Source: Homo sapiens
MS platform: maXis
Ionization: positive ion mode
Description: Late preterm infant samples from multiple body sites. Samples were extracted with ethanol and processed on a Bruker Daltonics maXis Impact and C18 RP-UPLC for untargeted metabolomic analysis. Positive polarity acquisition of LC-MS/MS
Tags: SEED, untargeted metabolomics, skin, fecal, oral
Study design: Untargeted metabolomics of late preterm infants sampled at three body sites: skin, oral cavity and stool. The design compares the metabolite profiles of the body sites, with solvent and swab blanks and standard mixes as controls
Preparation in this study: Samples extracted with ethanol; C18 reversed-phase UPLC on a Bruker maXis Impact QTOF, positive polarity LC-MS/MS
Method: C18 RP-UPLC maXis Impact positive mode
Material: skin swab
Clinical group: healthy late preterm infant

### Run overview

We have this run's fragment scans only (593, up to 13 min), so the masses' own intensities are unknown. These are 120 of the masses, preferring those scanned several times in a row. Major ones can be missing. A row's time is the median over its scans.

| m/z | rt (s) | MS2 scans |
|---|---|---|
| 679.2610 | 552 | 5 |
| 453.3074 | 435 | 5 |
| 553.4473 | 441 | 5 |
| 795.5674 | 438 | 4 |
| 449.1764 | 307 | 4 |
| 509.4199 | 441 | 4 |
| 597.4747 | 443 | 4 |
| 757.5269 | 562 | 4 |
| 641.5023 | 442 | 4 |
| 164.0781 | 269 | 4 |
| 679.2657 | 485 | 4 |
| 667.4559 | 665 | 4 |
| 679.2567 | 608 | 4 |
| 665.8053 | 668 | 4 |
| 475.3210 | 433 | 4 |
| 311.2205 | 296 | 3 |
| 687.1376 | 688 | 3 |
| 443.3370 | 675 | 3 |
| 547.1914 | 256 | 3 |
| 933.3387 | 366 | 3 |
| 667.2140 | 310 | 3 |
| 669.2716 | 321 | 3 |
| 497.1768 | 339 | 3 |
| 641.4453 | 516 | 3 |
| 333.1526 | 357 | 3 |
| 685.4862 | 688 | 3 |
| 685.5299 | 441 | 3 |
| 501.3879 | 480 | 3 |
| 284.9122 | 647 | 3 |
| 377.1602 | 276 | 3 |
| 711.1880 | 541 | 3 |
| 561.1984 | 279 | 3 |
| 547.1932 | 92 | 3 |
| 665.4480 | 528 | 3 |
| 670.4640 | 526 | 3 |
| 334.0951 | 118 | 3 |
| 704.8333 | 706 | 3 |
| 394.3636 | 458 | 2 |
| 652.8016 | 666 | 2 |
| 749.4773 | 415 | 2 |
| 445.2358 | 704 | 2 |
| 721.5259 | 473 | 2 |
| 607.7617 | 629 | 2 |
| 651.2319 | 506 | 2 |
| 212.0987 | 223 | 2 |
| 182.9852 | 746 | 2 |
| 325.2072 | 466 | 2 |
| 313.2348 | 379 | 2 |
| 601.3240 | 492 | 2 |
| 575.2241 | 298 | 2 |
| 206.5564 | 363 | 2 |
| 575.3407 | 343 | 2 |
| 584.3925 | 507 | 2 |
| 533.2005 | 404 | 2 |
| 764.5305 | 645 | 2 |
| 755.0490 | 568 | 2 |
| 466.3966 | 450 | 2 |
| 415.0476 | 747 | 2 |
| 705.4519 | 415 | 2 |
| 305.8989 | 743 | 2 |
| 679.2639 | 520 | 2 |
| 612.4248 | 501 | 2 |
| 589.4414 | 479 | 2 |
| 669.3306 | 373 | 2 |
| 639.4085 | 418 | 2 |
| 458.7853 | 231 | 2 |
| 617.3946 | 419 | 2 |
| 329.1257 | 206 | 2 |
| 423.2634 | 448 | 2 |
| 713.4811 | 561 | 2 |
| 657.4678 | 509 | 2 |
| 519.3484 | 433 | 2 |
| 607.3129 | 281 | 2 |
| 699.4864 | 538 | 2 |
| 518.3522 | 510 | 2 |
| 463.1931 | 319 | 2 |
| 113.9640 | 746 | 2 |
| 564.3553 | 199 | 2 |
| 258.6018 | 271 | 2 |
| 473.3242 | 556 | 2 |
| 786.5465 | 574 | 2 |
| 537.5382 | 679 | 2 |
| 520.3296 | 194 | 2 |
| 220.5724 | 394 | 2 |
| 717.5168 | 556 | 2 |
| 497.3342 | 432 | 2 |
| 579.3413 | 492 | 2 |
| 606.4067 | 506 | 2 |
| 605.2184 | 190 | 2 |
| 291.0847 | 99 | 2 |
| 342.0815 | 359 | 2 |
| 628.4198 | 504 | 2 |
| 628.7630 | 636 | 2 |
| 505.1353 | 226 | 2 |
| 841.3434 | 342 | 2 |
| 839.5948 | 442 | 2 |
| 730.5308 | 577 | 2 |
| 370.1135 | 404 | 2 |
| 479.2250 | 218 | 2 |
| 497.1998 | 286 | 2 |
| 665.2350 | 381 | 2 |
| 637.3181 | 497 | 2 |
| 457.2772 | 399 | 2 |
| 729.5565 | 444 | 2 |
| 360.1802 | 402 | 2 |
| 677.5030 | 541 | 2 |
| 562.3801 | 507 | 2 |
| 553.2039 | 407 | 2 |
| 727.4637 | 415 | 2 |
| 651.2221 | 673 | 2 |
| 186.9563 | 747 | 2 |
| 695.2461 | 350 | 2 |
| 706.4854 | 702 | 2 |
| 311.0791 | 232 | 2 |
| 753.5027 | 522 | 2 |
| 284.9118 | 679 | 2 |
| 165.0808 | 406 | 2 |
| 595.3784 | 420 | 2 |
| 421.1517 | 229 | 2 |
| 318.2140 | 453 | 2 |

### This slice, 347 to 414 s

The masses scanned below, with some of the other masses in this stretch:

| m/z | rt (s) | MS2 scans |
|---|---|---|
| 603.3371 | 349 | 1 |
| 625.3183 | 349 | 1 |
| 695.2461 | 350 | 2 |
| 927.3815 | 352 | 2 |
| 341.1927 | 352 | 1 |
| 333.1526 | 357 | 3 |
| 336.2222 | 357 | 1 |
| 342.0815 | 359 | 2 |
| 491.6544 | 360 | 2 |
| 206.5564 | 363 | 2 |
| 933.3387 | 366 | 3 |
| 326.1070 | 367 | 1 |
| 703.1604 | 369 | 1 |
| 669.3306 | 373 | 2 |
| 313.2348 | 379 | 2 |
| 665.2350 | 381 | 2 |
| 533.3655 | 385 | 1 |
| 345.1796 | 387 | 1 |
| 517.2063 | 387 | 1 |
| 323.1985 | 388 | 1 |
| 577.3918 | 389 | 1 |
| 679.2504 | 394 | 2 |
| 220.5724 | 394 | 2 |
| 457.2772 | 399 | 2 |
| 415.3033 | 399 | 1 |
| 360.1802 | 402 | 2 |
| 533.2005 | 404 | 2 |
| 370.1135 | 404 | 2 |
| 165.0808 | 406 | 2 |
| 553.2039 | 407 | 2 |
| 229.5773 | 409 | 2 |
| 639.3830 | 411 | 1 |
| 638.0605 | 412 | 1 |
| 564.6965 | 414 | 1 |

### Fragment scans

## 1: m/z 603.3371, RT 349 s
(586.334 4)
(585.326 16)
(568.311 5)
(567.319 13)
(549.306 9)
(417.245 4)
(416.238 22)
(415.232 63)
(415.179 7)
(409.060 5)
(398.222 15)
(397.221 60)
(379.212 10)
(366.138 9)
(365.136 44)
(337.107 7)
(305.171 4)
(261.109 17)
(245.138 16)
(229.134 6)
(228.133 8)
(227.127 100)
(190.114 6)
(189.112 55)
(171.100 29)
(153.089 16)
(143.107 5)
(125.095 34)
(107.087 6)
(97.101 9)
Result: Best ion formula, uncertain: C30H51O12+.
Assigned peaks:
- 97.101 C7H13+
- 107.087 C8H11+
- 125.095 C8H13O+
- 143.107 C8H15O2+
- 171.100 C9H15O3+
- 189.112 C9H17O4+
- 227.127 C12H19O4+
- 245.138 C12H21O5+
- 379.212 C21H31O6+
- 397.221 C21H33O7+
- 415.179 C16H31O12+
- 415.232 C21H35O8+
- 549.306 C30H45O9+ loss of 3 H2O
- 567.319 C30H47O10+ loss of 2 H2O
- 585.326 C30H49O11+ loss of H2O

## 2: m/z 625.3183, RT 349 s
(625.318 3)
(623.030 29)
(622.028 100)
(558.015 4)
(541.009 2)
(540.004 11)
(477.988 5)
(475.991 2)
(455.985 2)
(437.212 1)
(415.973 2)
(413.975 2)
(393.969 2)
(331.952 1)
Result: Best ion formula, uncertain: C30H50NaO12+. A better scan would help confirm this. Some main peaks are unassigned, so the spectrum may be mixed.

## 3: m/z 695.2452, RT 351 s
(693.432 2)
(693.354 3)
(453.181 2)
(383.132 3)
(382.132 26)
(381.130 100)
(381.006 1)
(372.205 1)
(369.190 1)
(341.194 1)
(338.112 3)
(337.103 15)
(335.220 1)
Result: Candidate ion formulas, none certain: C29H43O19+ 0.08.

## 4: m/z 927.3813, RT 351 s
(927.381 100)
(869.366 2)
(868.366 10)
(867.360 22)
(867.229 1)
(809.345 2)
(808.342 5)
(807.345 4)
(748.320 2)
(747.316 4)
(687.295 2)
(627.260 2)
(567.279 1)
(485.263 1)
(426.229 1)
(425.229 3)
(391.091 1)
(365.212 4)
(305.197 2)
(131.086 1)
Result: Losses from the precursor: C2H4O2 to 867.360, C6H12O6 to 747.316.

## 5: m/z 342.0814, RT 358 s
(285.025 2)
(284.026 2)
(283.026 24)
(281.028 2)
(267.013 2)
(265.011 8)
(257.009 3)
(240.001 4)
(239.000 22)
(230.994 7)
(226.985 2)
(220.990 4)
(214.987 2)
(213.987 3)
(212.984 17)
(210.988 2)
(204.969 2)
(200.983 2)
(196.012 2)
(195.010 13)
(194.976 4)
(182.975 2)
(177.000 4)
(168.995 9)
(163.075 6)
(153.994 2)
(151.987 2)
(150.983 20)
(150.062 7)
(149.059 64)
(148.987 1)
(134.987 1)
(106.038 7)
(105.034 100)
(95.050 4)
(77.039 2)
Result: Likely calcium adduct ion: CaC17H19N2OCl+.

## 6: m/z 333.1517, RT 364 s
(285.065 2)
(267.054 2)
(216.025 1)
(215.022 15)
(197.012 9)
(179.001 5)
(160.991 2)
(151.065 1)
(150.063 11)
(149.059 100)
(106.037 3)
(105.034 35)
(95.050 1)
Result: [M+NH4]+ of C18H18O5, probably Diethylene glycol dibenzoate, O=C(OCCOCCOC(=O)c1ccccc1)c1ccccc1. The selected precursor is its M+1 isotope peak.

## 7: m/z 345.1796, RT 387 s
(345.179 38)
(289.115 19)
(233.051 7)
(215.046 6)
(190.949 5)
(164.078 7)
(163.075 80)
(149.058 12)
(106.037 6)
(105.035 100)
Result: C15H31NaO5P+; most likely C15H31O5P as [M+Na]+. No structure assigned. Class: Organic phosphonic acids and derivatives. A better scan would help confirm this.
Assigned peaks:
- 105.035 C7H5O+
- 163.075 C10H11O2+
- 215.046 C7H13NaO4P+
- 289.115 C11H23NaO5P+ loss of C4H8
- 345.179 precursor
Structure candidates for C15H31O5P [M+Na]+, most likely first:
- butyl 3-dibutoxyphosphorylpropanoate, CCCCOC(=O)CCP(=O)(OCCCC)OCCCC 33%
- butyl 2-dibutoxyphosphorylpropanoate, CCCCOC(=O)C(C)P(=O)(OCCCC)OCCCC 5%
- other 62%

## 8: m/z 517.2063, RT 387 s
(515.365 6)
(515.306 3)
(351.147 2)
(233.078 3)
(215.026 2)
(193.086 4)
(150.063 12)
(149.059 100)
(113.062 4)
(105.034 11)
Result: Best ion formula, uncertain: C27H33O10+. Another ion of the same compound would help confirm this.
Assigned peaks:
- 105.034 C7H5O+
- 149.059 C9H9O2+

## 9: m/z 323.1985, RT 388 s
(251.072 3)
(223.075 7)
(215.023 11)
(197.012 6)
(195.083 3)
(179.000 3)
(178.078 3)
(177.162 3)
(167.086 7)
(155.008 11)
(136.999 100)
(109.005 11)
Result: Appears at about the same time as scan 7, and the two masses fit one molecule, C15H31O5P, as [M+Na]+ there and [M+H]+ here. Tentatively butyl 3-dibutoxyphosphorylpropanoate, CCCCOC(=O)CCP(=O)(OCCCC)OCCCC (C15H31O5P, [M+H]+). Class: Organic phosphonic acids and derivatives.
Assigned peaks:
- 109.005 C2H6O3P+
- 136.999 C3H6O4P+
- 223.075 C8H16O5P+
Structure candidates for C15H31O5P [M+H]+, most likely first:
- butyl 3-dibutoxyphosphorylpropanoate, CCCCOC(=O)CCP(=O)(OCCCC)OCCCC 68%
- other 32%

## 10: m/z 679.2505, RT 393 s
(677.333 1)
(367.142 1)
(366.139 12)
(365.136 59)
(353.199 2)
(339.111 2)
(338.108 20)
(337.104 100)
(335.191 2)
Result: Best ion formula, uncertain: C38H40NaO10+. Another ion of the same compound would help confirm this.

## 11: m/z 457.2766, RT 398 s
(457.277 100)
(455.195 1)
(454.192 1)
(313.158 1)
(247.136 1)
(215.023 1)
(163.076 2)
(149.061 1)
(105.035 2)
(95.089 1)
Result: C22H42NaO8+; most likely C22H42O8 as [M+Na]+. No structure assigned.
Assigned peaks:
- 105.035 C7H5O+
- 149.061 C9H9O2+
- 163.076 C10H11O2+
- 247.136 C15H19O3+
- 457.277 precursor
Structure candidates for C22H42O8 [M+Na]+, most likely first:
- Bis[2-(2-butoxyethoxy)ethyl] hexandioate, CCCCOCCOCCOC(=O)CCCCC(=O)OCCOCCOCCCC 37%
- bis[2-(2-butoxyethoxy)ethyl] 3-methylpentanedioate, CCCCOCCOCCOC(=O)CC(C)CC(=O)OCCOCCOCCCC 6%
- bis[2-(2-butoxyethoxy)ethyl] 2,3-dimethylbutanedioate, CCCCOCCOCCOC(=O)C(C)C(C)C(=O)OCCOCCOCCCC 5%
- other 52%

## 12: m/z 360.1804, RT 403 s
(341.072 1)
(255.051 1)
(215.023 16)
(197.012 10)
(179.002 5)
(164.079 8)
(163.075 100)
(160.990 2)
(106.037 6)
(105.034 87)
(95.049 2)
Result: Tentatively Di(propylene glycol) dibenzoate, CC(COCC(C)OC(=O)c1ccccc1)OC(=O)c1ccccc1 (C20H22O5, [M+NH4]+). Class: Benzene and substituted derivatives.
Assigned peaks:
- 105.034 C7H5O+
- 163.075 C10H11O2+
Structure candidates for C20H22O5 [M+NH4]+, most likely first:
- Di(propylene glycol) dibenzoate, CC(COCC(C)OC(=O)c1ccccc1)OC(=O)c1ccccc1 62%
- 2-(2-benzoyloxypropoxy)propyl benzoate, CC(COC(=O)c1ccccc1)OCC(C)OC(=O)c1ccccc1 14%
- 2-(1-benzoyloxypropan-2-yloxy)propyl benzoate, CC(COC(=O)c1ccccc1)OC(C)COC(=O)c1ccccc1 6%
- 3-(3-benzoyloxypropoxy)propyl benzoate, O=C(OCCCOCCCOC(=O)c1ccccc1)c1ccccc1 4%
- other 14%

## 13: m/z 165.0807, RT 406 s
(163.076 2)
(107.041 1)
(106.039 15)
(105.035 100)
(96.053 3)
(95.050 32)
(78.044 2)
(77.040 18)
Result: Best ion formula, uncertain: C10H11O2+. The selected precursor is its M+2 isotope peak.

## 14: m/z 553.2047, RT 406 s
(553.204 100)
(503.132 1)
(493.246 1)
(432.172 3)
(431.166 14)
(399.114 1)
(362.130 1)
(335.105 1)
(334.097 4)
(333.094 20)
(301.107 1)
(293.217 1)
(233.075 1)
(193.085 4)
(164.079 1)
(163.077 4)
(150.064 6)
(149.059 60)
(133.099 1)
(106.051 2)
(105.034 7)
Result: Best ion formula, uncertain: C28H34NaO10+. A better scan would help confirm this.
Assigned peaks:
- 105.034 C7H5O+
- 163.077 C10H11O2+
- 553.204 precursor

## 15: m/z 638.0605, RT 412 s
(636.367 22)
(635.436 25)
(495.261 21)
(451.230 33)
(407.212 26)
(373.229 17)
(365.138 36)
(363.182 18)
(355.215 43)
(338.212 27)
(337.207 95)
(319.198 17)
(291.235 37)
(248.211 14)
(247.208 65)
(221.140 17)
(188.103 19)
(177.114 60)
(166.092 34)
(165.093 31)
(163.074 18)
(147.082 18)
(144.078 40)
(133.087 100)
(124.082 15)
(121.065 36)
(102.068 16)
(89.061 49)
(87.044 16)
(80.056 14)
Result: Fragments with one fitting formula: 89.061 C4H9O2+, 87.044 C4H7O2+.

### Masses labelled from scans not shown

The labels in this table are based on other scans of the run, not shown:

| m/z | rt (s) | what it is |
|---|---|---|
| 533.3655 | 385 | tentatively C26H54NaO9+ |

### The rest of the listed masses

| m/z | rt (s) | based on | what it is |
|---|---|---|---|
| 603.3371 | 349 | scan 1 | tentatively C30H51O12+ |
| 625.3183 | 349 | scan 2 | tentatively C30H50NaO12+ (the spectrum may be mixed) |
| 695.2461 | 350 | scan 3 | unknown |
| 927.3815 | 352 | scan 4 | unknown |
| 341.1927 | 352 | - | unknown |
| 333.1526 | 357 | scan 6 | perhaps an isotope peak of C18H22NO5+ |
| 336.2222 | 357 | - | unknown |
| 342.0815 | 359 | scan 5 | probably a calcium adduct ion |
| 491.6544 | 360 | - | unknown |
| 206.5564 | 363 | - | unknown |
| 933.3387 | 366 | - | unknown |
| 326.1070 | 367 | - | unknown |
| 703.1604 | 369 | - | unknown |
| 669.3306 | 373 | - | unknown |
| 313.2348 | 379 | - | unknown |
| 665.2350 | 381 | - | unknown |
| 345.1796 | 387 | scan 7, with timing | probably [M+Na]+ of the molecule that gives 323.1985 (tentatively butyl 3-dibutoxyphosphorylpropanoate), usually a lab contaminant |
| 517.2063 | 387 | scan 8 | tentatively C27H33O10+ |
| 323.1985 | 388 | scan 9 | tentatively butyl 3-dibutoxyphosphorylpropanoate, C15H31O5P [M+H]+, usually a lab contaminant |
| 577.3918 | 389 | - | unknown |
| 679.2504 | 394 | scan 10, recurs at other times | tentatively C38H40NaO10+ (perhaps background, or a peak's tail) |
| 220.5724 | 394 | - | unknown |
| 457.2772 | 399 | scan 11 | probably C22H42O8 [M+Na]+ |
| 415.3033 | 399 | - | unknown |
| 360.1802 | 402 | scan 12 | tentatively Di(propylene glycol) dibenzoate, C20H22O5 [M+NH4]+, usually a lab contaminant |
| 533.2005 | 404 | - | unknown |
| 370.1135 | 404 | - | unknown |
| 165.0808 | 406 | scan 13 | perhaps an isotope peak of C10H11O2+ |
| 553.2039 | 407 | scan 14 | tentatively C28H34NaO10+ |
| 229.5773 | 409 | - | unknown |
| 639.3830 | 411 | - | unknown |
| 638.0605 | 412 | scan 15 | unknown |
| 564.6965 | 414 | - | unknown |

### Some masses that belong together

- At 388 s, 2 masses probably come from one molecule, tentatively butyl 3-dibutoxyphosphorylpropanoate (C15H31O5P), usually a lab contaminant: 323.1985 [M+H]+ and 345.1796 [M+Na]+.